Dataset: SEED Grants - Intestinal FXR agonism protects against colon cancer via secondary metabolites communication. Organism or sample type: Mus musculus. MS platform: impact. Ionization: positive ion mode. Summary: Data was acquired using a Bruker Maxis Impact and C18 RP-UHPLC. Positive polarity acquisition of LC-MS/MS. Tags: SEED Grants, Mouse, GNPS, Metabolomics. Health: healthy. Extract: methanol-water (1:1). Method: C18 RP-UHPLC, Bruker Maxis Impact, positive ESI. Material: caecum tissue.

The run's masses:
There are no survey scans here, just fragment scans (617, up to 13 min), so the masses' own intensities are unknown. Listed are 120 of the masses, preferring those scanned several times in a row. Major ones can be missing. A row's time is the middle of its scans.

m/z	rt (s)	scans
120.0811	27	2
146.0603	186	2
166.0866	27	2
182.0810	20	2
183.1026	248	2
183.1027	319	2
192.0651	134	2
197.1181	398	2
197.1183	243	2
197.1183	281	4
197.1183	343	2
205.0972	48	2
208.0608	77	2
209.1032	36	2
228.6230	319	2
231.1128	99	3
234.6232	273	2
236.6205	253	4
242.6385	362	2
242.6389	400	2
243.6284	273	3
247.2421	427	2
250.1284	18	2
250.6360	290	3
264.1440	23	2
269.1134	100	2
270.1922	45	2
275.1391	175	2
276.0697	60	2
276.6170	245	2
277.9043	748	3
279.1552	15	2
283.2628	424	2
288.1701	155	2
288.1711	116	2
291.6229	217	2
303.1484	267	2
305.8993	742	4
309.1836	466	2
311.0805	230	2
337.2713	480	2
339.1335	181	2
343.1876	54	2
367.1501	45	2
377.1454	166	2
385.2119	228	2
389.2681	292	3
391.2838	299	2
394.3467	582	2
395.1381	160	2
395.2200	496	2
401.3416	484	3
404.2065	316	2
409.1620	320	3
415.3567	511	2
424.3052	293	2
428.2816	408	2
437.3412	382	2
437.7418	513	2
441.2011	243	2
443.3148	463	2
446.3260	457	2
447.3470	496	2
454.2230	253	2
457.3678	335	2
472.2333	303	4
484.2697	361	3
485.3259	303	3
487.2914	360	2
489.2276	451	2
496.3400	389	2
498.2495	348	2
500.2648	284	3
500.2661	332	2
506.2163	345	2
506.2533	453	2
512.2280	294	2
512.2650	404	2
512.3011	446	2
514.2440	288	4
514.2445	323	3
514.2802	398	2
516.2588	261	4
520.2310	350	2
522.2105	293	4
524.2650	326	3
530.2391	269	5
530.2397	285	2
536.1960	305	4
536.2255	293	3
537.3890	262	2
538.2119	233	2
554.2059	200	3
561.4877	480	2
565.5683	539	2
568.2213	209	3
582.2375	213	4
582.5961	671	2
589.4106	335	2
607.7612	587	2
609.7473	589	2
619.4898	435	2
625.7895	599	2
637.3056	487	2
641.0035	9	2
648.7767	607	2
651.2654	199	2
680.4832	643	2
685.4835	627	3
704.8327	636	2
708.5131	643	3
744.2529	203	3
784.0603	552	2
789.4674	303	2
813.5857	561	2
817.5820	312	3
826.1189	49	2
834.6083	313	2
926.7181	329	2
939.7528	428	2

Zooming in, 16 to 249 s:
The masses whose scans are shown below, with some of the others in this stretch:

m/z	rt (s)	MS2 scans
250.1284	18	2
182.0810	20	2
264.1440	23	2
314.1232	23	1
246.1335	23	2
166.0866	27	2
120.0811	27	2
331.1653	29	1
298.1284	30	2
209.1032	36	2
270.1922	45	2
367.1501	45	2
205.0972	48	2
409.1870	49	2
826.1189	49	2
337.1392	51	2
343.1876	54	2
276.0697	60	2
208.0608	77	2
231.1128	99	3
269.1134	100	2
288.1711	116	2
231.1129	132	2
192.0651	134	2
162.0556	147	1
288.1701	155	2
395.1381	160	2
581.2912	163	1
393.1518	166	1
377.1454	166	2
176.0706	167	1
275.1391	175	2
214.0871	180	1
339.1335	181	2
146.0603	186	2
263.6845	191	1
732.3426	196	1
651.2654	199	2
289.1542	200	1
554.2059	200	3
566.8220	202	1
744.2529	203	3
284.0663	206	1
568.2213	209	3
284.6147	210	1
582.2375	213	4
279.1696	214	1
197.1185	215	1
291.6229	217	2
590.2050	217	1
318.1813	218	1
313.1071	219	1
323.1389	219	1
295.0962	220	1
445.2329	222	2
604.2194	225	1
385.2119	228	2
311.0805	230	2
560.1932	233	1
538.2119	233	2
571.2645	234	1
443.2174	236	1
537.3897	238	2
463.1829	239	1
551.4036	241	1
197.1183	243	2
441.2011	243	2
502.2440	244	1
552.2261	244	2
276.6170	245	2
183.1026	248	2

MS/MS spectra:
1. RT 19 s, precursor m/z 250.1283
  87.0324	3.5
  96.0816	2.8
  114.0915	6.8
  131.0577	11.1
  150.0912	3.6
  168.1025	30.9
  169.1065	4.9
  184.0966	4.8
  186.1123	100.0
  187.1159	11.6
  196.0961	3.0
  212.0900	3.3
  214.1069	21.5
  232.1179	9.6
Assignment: C10H20NO6+; most likely C10H19NO6 as [M+H]+. No structure assigned. Confidence 0.99. Class: Carboxylic acids and derivatives.
Candidates for C10H19NO6 [M+H]+, with the chance of each:
CC(C)C(NCC(=O)C(O)C(O)CO)C(=O)O 0.30
O=C(O)CCCCNCC1(O)OCC(O)C1O 0.08
none of these 0.62
Assigned peaks:
114.0915 = C6H12NO+
168.1025 = C9H14NO2+
184.0966 = C9H14NO3+
186.1123 = C9H16NO3+ (CH2O2 + H2O lost)
214.1069 = C10H16NO4+ (2 H2O lost)
232.1179 = C10H18NO5+ (H2O lost)

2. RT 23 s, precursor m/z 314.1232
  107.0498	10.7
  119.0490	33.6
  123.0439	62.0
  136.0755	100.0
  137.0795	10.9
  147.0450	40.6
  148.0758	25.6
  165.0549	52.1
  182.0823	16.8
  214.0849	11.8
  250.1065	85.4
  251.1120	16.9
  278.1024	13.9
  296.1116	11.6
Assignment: C14H20NO7+; most likely C14H19NO7 as [M+H]+. No structure assigned. Confidence 0.96. Class: Carboxylic acids and derivatives.
Candidates for C14H19NO7 [M+H]+, with the chance of each:
O=C(O)C(Cc1ccc(O)cc1)NCC1(O)OCC(O)C1O (in silico) 0.14
O=C(O)C(Cc1ccc(O)cc1)NCC(=O)C(O)C(O)CO (in silico) 0.07
none of these 0.79
Assigned peaks:
107.0498 = C7H7O+
119.0490 = C8H7O+
123.0439 = C7H7O2+
136.0755 = C8H10NO+
147.0450 = C9H7O2+
148.0758 = C9H10NO+
165.0549 = C9H9O3+
182.0823 = C9H12NO3+
214.0849 = C10H14O5+•
250.1065 = C13H16NO4+ (CH2O2 + H2O lost)
278.1024 = C14H16NO5+ (2 H2O lost)
296.1116 = C14H18NO6+ (H2O lost)

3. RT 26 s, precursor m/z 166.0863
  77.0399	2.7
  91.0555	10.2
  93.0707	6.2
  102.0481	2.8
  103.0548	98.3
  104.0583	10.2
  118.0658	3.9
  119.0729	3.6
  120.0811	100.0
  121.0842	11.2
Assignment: C9H11NO2, seen as [M+H]+. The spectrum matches Phenylalanine, c1(CC(N)C(=O)O)ccccc1 (MSI level 2).
Assigned peaks:
93.0707 = C7H9+ (*Cc1ccccc1)
103.0548 = C8H7+ (CH5NO2 lost)
120.0811 = C8H10N+ phenylalanine immonium

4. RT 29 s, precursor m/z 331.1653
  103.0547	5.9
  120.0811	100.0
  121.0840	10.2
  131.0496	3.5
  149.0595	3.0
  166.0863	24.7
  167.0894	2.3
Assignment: Elutes with scan 3, and together they fit one molecule, C9H11NO2, as [M+H]+ there and [2M+H]+ here. The ion is then C18H23N2O4+.
Assigned peaks:
103.0547 = C8H7+
120.0811 = C8H10N+
166.0863 = C9H12NO2+

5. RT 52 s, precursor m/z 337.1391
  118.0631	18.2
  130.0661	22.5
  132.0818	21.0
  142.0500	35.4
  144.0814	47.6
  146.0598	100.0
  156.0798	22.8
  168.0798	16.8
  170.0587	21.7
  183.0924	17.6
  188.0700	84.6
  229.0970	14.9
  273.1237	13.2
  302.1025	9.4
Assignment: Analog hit: 1-beta-D-Glucopyranosyl-L-tryptophan | NC(Cc1cn(C2OC(CO)C(O)C(O)C2O)c2ccccc12)C(=O)O | [M+H]+ | delta -30.0106 | -CH2O. Likely C16H20N2O6, observed as [M+H]+. The link is tentative.
Assigned peaks:
130.0661 = C9H8N+
132.0818 = C9H10N+
142.0500 = C6H8NO3+
144.0814 = C10H10N+
146.0598 = C9H8NO+
183.0924 = C12H11N2+
188.0700 = C11H10NO2+
229.0970 = C13H13N2O2+
273.1237 = C15H17N2O3+ (CH2O2 + H2O lost)
302.1025 = C16H16NO5+ (H2O + NH3 lost)

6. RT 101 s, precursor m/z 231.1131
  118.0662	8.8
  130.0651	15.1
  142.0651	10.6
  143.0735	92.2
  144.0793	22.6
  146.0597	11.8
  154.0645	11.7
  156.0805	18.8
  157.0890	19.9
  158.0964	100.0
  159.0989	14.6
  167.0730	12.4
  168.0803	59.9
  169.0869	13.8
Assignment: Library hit: Tetrahydroharman-3-carboxylic acid; C13H14N2O2; [M+H]+; CC1NC(C(=O)O)Cc2c1[nH]c1ccccc21.
Assigned peaks:
130.0651 = C9H8N+ indolylmethyl (quinolinium)
142.0651 = C10H8N+ (C3H7NO2 lost)
143.0735 = C10H9N+•
146.0597 = C9H8NO+ (C4H7NO lost)
154.0645 = C11H8N+ (C2H7NO2 lost)
156.0805 = C11H10N+ (C2H5NO2 lost)
157.0890 = C11H11N+•
158.0964 = C11H12N+ (C2H3NO2 lost)
167.0730 = C12H9N+•
168.0803 = C12H10N+ (CH5NO2 lost)

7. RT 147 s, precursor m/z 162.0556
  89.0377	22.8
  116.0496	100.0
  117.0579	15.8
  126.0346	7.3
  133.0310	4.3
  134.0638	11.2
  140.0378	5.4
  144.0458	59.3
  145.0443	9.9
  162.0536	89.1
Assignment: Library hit: 2,8-Quinolinediol; C9H7NO2; [M+H]+; O=c1ccc2cccc(O)c2[nH]1. Regioisomers cannot be ruled out by MS2. Class: Organoheterocyclic compounds > Quinolines and derivatives.
Assigned peaks:
89.0377 = C7H5+ (C2H3NO2 lost)
116.0496 = C8H6N+ (CH2O2 lost)
117.0579 = C8H7N+•
162.0536 = precursor

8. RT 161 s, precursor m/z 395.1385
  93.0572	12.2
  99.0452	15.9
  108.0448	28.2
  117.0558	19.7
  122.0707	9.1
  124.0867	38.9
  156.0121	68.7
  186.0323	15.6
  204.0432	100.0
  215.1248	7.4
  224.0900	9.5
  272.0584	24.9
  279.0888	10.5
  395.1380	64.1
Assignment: C17H23N4O5S+; most likely C17H22N4O5S as [M+H]+. No structure assigned. Confidence 0.94. Class: Benzene and substituted derivatives.
Candidates for C17H22N4O5S [M+H]+, with the chance of each:
Cc1cc(C)nc(NS(=O)(=O)c2ccc(NC3CC(O)C(CO)O3)cc2)n1 (in silico) 0.17
none of these 0.83
Assigned peaks:
93.0572 = C6H7N+•
108.0448 = C6H6NO+
122.0707 = C6H8N3+
124.0867 = C6H10N3+
156.0121 = C6H6NO2S+
186.0323 = C6H8N3O2S+
272.0584 = C11H14NO5S+
279.0888 = C15H11N4O2+
395.1380 = precursor

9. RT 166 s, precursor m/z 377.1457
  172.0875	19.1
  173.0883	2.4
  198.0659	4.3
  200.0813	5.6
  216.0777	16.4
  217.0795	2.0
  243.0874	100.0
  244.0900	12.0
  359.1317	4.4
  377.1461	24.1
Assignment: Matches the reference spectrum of Riboflavin. Formula C17H20N4O6, ion [M+H]+, structure Cc1cc2nc3c(=O)[nH]c(=O)nc-3n(CC(O)C(O)C(O)CO)c2cc1C.
Assigned peaks:
172.0875 = C10H10N3+
198.0659 = C11H8N3O+
200.0813 = C11H10N3O+
216.0777 = C11H10N3O2+
377.1461 = precursor

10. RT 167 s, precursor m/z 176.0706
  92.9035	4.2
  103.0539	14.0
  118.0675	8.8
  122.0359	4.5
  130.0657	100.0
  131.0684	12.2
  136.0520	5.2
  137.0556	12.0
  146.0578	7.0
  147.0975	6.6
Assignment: C10H10NO2+; most likely C10H9NO2 as [M+H]+. No structure assigned. Confidence 0.96. Class: Indoles and derivatives.
Candidates for C10H9NO2 [M+H]+, with the chance of each:
Indole-3-acetic acid, O=C(O)Cc1c[nH]c2ccccc12 0.36
none of these 0.64
Assigned peaks:
103.0539 = C8H7+ (C2H3NO2 lost)
130.0657 = C9H8N+ (CH2O2 lost)

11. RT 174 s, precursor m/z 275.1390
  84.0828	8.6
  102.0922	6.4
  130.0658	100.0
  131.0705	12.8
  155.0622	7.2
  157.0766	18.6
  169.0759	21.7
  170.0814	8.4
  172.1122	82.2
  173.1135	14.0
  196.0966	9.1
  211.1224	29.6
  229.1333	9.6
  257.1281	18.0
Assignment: C15H19N2O3+; most likely C15H18N2O3 as [M+H]+. No structure assigned. Confidence 0.87.
Assigned peaks:
102.0922 = C5H12NO+
130.0658 = C9H8N+
157.0766 = C10H9N2+
169.0759 = C11H9N2+
172.1122 = C12H14N+
196.0966 = C10H14NO3+ (C5H5N lost)
211.1224 = C14H15N2+ (CH2O2 + H2O lost)
229.1333 = C14H17N2O+ (CH2O2 lost)
257.1281 = C15H17N2O2+ (H2O lost)

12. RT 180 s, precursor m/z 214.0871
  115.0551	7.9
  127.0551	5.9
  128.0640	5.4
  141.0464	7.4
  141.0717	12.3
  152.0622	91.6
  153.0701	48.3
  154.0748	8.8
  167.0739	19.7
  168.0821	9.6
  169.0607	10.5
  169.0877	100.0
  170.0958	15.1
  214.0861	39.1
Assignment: Ion formula probably C13H12NO2+. The call may need more than this one scan. Confidence 0.62.
Candidates for C13H11NO2 [M+H]+, with the chance of each:
4-(4-aminophenyl)benzoic acid, Nc1ccc(-c2ccc(C(=O)O)cc2)cc1 0.40
none of these 0.60
Assigned peaks:
115.0551 = C9H7+ (C4H5NO2 lost)
127.0551 = C10H7+ (C3H5NO2 lost)
152.0622 = C12H8+•
153.0701 = C12H9+ (CH3NO2 lost)
167.0739 = C12H9N+•
170.0958 = C12H12N+ (CO2 lost)
214.0861 = precursor

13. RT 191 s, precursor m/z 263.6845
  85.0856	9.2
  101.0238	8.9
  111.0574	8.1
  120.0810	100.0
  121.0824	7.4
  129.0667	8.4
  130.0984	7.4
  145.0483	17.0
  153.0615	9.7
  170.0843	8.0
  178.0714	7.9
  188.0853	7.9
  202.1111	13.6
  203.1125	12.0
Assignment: Formula: undetermined. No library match.

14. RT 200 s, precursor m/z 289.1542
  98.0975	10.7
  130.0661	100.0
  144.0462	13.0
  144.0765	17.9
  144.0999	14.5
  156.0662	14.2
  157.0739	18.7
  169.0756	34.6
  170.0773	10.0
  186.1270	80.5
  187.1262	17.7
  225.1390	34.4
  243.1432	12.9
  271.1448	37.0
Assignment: C16H21N2O3+; most likely C16H20N2O3 as [M+H]+. No structure assigned. Confidence 0.94. Class: Carboxylic acids and derivatives.
Assigned peaks:
130.0661 = C9H8N+
156.0662 = C7H10NO3+
169.0756 = C11H9N2+
186.1270 = C13H16N+
225.1390 = C15H17N2+ (CH2O2 + H2O lost)
271.1448 = C16H19N2O2+ (H2O lost)

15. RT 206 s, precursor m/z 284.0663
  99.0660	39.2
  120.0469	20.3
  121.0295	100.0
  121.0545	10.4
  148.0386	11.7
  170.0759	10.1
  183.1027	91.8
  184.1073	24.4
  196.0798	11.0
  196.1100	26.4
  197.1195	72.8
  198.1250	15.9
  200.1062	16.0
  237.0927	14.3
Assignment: Small ions: 99.0660 C3H7N4+. Formula: undetermined. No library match.

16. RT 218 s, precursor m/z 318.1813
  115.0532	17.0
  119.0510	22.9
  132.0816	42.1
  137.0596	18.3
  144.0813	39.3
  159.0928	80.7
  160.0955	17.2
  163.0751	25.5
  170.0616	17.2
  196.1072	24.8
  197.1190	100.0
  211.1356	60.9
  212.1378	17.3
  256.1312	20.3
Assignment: C17H24N3O3+; most likely C17H23N3O3 as [M+H]+. No structure assigned. This scan alone may not settle the call. Confidence 0.71.
Candidates for C17H23N3O3 [M+H]+, with the chance of each:
tryptophylisoleucine, CCC(C)C(NC(=O)C(N)Cc1c[nH]c2ccccc12)C(=O)O 0.15
CC(C)CC(NC(=O)C(N)Cc1c[nH]c2ccccc12)C(=O)O 0.11
none of these 0.74
Assigned peaks:
132.0816 = C9H10N+
137.0596 = C8H9O2+
144.0813 = C10H10N+
163.0751 = C10H11O2+
196.1072 = C9H14N3O2+
197.1190 = C14H15N+•
211.1356 = C15H17N+•

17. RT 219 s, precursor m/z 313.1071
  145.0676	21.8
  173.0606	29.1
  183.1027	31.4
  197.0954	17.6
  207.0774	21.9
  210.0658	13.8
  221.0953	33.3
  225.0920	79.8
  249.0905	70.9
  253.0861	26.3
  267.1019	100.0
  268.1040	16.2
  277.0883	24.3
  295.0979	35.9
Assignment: C18H17O5+; most likely C18H16O5 as [M+H]+. No structure assigned. Confidence 0.87.
Assigned peaks:
173.0606 = C11H9O2+
197.0954 = C14H13O+
221.0953 = C16H13O+ (C2H4O4 lost)
225.0920 = C15H13O2+ (C3H4O3 lost)
249.0905 = C17H13O2+ (CH2O2 + H2O lost)
253.0861 = C16H13O3+ (C2H4O2 lost)
267.1019 = C17H15O3+ (CH2O2 lost)
295.0979 = C18H15O4+ (H2O lost)

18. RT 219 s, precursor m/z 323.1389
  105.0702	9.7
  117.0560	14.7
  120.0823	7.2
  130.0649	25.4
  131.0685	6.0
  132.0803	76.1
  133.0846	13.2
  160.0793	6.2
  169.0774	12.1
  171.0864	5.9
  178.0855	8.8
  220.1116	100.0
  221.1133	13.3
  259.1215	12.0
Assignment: C19H19N2O3+; most likely C19H18N2O3 as [M+H]+. No structure assigned. Confidence 0.92.
Candidates for C19H18N2O3 [M+H]+, with the chance of each:
O=C(CNC(Cc1ccccc1)C(=O)O)c1c[nH]c2ccccc12 (in silico) 0.16
none of these 0.84
Assigned peaks:
105.0702 = C8H9+
130.0649 = C9H8N+
132.0803 = C9H10N+
178.0855 = C10H12NO2+
220.1116 = C16H14N+
259.1215 = C15H17NO3+•

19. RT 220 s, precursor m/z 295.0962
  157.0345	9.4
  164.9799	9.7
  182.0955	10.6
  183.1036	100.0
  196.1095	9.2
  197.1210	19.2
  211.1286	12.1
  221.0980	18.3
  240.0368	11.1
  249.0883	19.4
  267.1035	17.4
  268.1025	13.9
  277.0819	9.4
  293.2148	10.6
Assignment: Appears at about the same time as scan 17, and the two masses fit one molecule, C18H16O5, as [M+H]+ there and [M+H-H2O]+ here. That would make the ion C18H15O4+.

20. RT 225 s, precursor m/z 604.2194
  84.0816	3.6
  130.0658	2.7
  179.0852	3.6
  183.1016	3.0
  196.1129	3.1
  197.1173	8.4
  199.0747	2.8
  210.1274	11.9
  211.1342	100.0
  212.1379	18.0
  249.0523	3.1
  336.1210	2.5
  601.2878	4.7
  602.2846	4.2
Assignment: Tentative formulas, best first: C28H39NNaO10S+, score 0.10. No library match.

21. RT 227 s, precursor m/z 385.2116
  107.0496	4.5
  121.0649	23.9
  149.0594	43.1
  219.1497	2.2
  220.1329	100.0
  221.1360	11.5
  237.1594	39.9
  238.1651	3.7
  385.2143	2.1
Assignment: Composition C22H29N2O4+; not identified further. Confidence 0.99.
Assigned peaks:
107.0496 = C7H7O+
121.0649 = C8H9O+
149.0594 = C9H9O2+
220.1329 = C13H18NO2+
237.1594 = C13H21N2O2+
385.2143 = precursor

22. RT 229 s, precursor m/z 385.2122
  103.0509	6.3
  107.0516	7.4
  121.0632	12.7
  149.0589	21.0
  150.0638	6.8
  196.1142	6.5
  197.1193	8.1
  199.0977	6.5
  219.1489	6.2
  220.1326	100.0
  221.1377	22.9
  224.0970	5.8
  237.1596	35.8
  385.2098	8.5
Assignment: Composition C22H29N2O4+; not identified further. Confidence 0.99.
Assigned peaks:
103.0509 = C3H7N2O2+
149.0589 = C9H9O2+
199.0977 = C10H15O4+
219.1489 = C13H19N2O+
220.1326 = C13H18NO2+
237.1596 = C13H21N2O2+
385.2098 = precursor

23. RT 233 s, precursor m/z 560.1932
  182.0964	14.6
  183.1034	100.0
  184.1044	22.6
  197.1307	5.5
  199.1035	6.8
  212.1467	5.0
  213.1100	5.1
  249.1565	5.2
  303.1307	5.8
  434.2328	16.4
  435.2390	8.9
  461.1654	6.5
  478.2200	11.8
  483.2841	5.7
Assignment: Ion formula probably C22H35NNaO14+. This ion alone may not settle the call.

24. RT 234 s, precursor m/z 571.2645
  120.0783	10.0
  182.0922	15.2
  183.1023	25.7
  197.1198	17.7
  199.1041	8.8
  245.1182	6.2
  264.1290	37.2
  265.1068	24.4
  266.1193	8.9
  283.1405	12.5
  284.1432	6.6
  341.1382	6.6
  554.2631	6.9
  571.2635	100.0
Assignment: Formula: undetermined. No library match.

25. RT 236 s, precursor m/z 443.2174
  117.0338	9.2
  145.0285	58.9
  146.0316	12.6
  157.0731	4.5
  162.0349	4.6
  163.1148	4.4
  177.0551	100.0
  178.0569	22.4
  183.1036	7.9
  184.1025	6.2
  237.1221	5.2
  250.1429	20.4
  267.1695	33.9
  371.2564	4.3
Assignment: Composition C24H31N2O6+; not identified further. Confidence 0.95.
Assigned peaks:
117.0338 = C8H5O+
145.0285 = C9H5O2+
177.0551 = C10H9O3+
250.1429 = C14H20NO3+
267.1695 = C14H23N2O3+

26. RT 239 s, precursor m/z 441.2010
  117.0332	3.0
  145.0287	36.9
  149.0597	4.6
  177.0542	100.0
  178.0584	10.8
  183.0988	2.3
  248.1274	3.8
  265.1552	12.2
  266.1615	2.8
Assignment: Level 3: C24H28N2O6 | [M+H]+ | Diferuloyl putrescine or isomer | COc1cc(C=CC(=O)NCCCCNC(=O)C=Cc2ccc(O)c(OC)c2)ccc1O.
Assigned peaks:
117.0332 = C8H5O+
145.0287 = C9H5O2+
149.0597 = C9H9O2+
177.0542 = C10H9O3+
248.1274 = C14H18NO3+
265.1552 = C14H21N2O3+

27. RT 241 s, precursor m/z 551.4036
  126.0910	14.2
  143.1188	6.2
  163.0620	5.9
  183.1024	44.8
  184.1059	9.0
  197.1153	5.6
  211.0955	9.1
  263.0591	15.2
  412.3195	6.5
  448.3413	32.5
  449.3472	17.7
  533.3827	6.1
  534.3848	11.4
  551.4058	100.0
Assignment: Ion formula probably C31H55N2O6+. This scan alone may not settle the call. Confidence 0.63.
Assigned peaks:
126.0910 = C7H12NO+
143.1188 = C7H15N2O+
163.0620 = C9H9NO2+•
183.1024 = C10H15O3+
448.3413 = C27H46NO4+
551.4058 = precursor

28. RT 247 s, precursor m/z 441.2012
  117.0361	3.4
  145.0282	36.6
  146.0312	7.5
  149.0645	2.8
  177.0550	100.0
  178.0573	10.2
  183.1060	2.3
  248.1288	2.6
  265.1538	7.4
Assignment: Diferuloyl putrescine, COc1cc(C=CC(=O)NCCCCNC(=O)C=Cc2ccc(O)c(OC)c2)ccc1O; C24H28N2O6, [M+H]+. No standard was run. Confidence 0.93. Class: Cinnamic acids and derivatives.
Candidates for C24H28N2O6 [M+H]+, with the chance of each:
Diferuloyl putrescine, COc1cc(C=CC(=O)NCCCCNC(=O)C=Cc2ccc(O)c(OC)c2)ccc1O 0.93
none of these 0.07
Assigned peaks:
145.0282 = C9H5O2+
177.0550 = C10H9O3+ feruloyl acylium
265.1538 = C14H21N2O3+ (*NCCCCNC(=O)C=Cc1ccc(O)c(OC)c1)

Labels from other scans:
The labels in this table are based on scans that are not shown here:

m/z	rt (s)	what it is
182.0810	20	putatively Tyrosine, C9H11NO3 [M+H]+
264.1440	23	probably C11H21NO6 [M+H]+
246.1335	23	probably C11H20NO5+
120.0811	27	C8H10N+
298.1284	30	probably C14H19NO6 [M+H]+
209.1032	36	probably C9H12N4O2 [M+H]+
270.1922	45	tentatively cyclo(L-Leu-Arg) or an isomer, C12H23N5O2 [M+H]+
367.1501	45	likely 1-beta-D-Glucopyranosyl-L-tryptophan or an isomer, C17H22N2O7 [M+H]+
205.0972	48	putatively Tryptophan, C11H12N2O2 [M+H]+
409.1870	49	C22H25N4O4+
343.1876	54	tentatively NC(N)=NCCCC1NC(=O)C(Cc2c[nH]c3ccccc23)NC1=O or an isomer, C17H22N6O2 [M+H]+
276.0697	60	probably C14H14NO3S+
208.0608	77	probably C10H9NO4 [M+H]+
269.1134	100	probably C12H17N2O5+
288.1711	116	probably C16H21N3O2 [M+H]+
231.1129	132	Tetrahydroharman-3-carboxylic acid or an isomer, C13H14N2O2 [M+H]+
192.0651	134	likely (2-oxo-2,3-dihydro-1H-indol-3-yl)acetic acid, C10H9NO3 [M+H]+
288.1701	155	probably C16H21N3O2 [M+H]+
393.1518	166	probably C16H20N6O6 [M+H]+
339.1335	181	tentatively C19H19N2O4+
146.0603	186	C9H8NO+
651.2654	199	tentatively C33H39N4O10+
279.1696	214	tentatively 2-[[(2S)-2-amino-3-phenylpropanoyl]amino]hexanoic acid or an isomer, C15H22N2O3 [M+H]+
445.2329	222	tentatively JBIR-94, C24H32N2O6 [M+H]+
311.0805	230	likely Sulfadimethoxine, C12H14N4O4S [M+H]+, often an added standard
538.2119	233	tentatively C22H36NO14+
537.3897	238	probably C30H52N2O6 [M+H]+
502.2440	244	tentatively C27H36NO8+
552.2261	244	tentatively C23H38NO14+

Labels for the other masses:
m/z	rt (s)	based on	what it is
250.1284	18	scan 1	probably C10H19NO6 [M+H]+
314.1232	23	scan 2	probably C14H19NO7 [M+H]+
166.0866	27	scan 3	putatively Phenylalanine, C9H11NO2 [M+H]+
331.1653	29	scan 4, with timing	probably [2M+H]+ of the molecule that gives 166.0866 (putatively Phenylalanine)
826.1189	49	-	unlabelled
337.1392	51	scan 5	probably C16H20N2O6 [M+H]+
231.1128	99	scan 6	putatively Tetrahydroharman-3-carboxylic acid, C13H14N2O2 [M+H]+
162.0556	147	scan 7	putatively 2,8-Quinolinediol, C9H7NO2 [M+H]+
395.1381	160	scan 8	probably C17H22N4O5S [M+H]+
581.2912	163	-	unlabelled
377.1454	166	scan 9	putatively Riboflavin, C17H20N4O6 [M+H]+
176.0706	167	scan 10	probably C10H9NO2 [M+H]+
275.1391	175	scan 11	probably C15H18N2O3 [M+H]+
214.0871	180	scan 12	tentatively C13H12NO2+
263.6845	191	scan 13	unlabelled
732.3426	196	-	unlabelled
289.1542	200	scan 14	probably C16H20N2O3 [M+H]+
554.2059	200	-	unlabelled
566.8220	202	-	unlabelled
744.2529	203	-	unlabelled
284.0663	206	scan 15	unlabelled
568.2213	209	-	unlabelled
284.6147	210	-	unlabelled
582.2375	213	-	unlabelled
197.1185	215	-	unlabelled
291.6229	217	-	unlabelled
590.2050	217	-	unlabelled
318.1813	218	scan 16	probably C17H23N3O3 [M+H]+
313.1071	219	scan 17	probably C18H16O5 [M+H]+
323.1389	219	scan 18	probably C19H18N2O3 [M+H]+
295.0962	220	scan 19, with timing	probably [M+H-H2O]+ of the molecule that gives 313.1071 (C18H16O5)
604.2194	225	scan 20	unlabelled
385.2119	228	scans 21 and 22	C22H29N2O4+
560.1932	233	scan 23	tentatively C22H35NNaO14+
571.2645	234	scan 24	unlabelled
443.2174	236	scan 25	C24H31N2O6+
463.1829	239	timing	probably [M+Na]+ of the molecule that gives 441.2011 (Diferuloyl putrescine)
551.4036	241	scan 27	tentatively C31H55N2O6+
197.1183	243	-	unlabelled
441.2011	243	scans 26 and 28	Diferuloyl putrescine, C24H28N2O6 [M+H]+
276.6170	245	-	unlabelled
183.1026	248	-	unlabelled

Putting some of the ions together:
- At 27 s, 2 masses probably come from one molecule, putatively Phenylalanine (C9H11NO2): 166.0866 [M+H]+ and 331.1653 [2M+H]+.
- At 219 s, 2 masses probably come from one molecule, C18H16O5: 313.1071 [M+H]+ and 295.0962 [M+H-H2O]+.
- At 243 s, 2 masses probably come from one molecule, Diferuloyl putrescine (C24H28N2O6): 441.2011 [M+H]+ and 463.1829 [M+Na]+.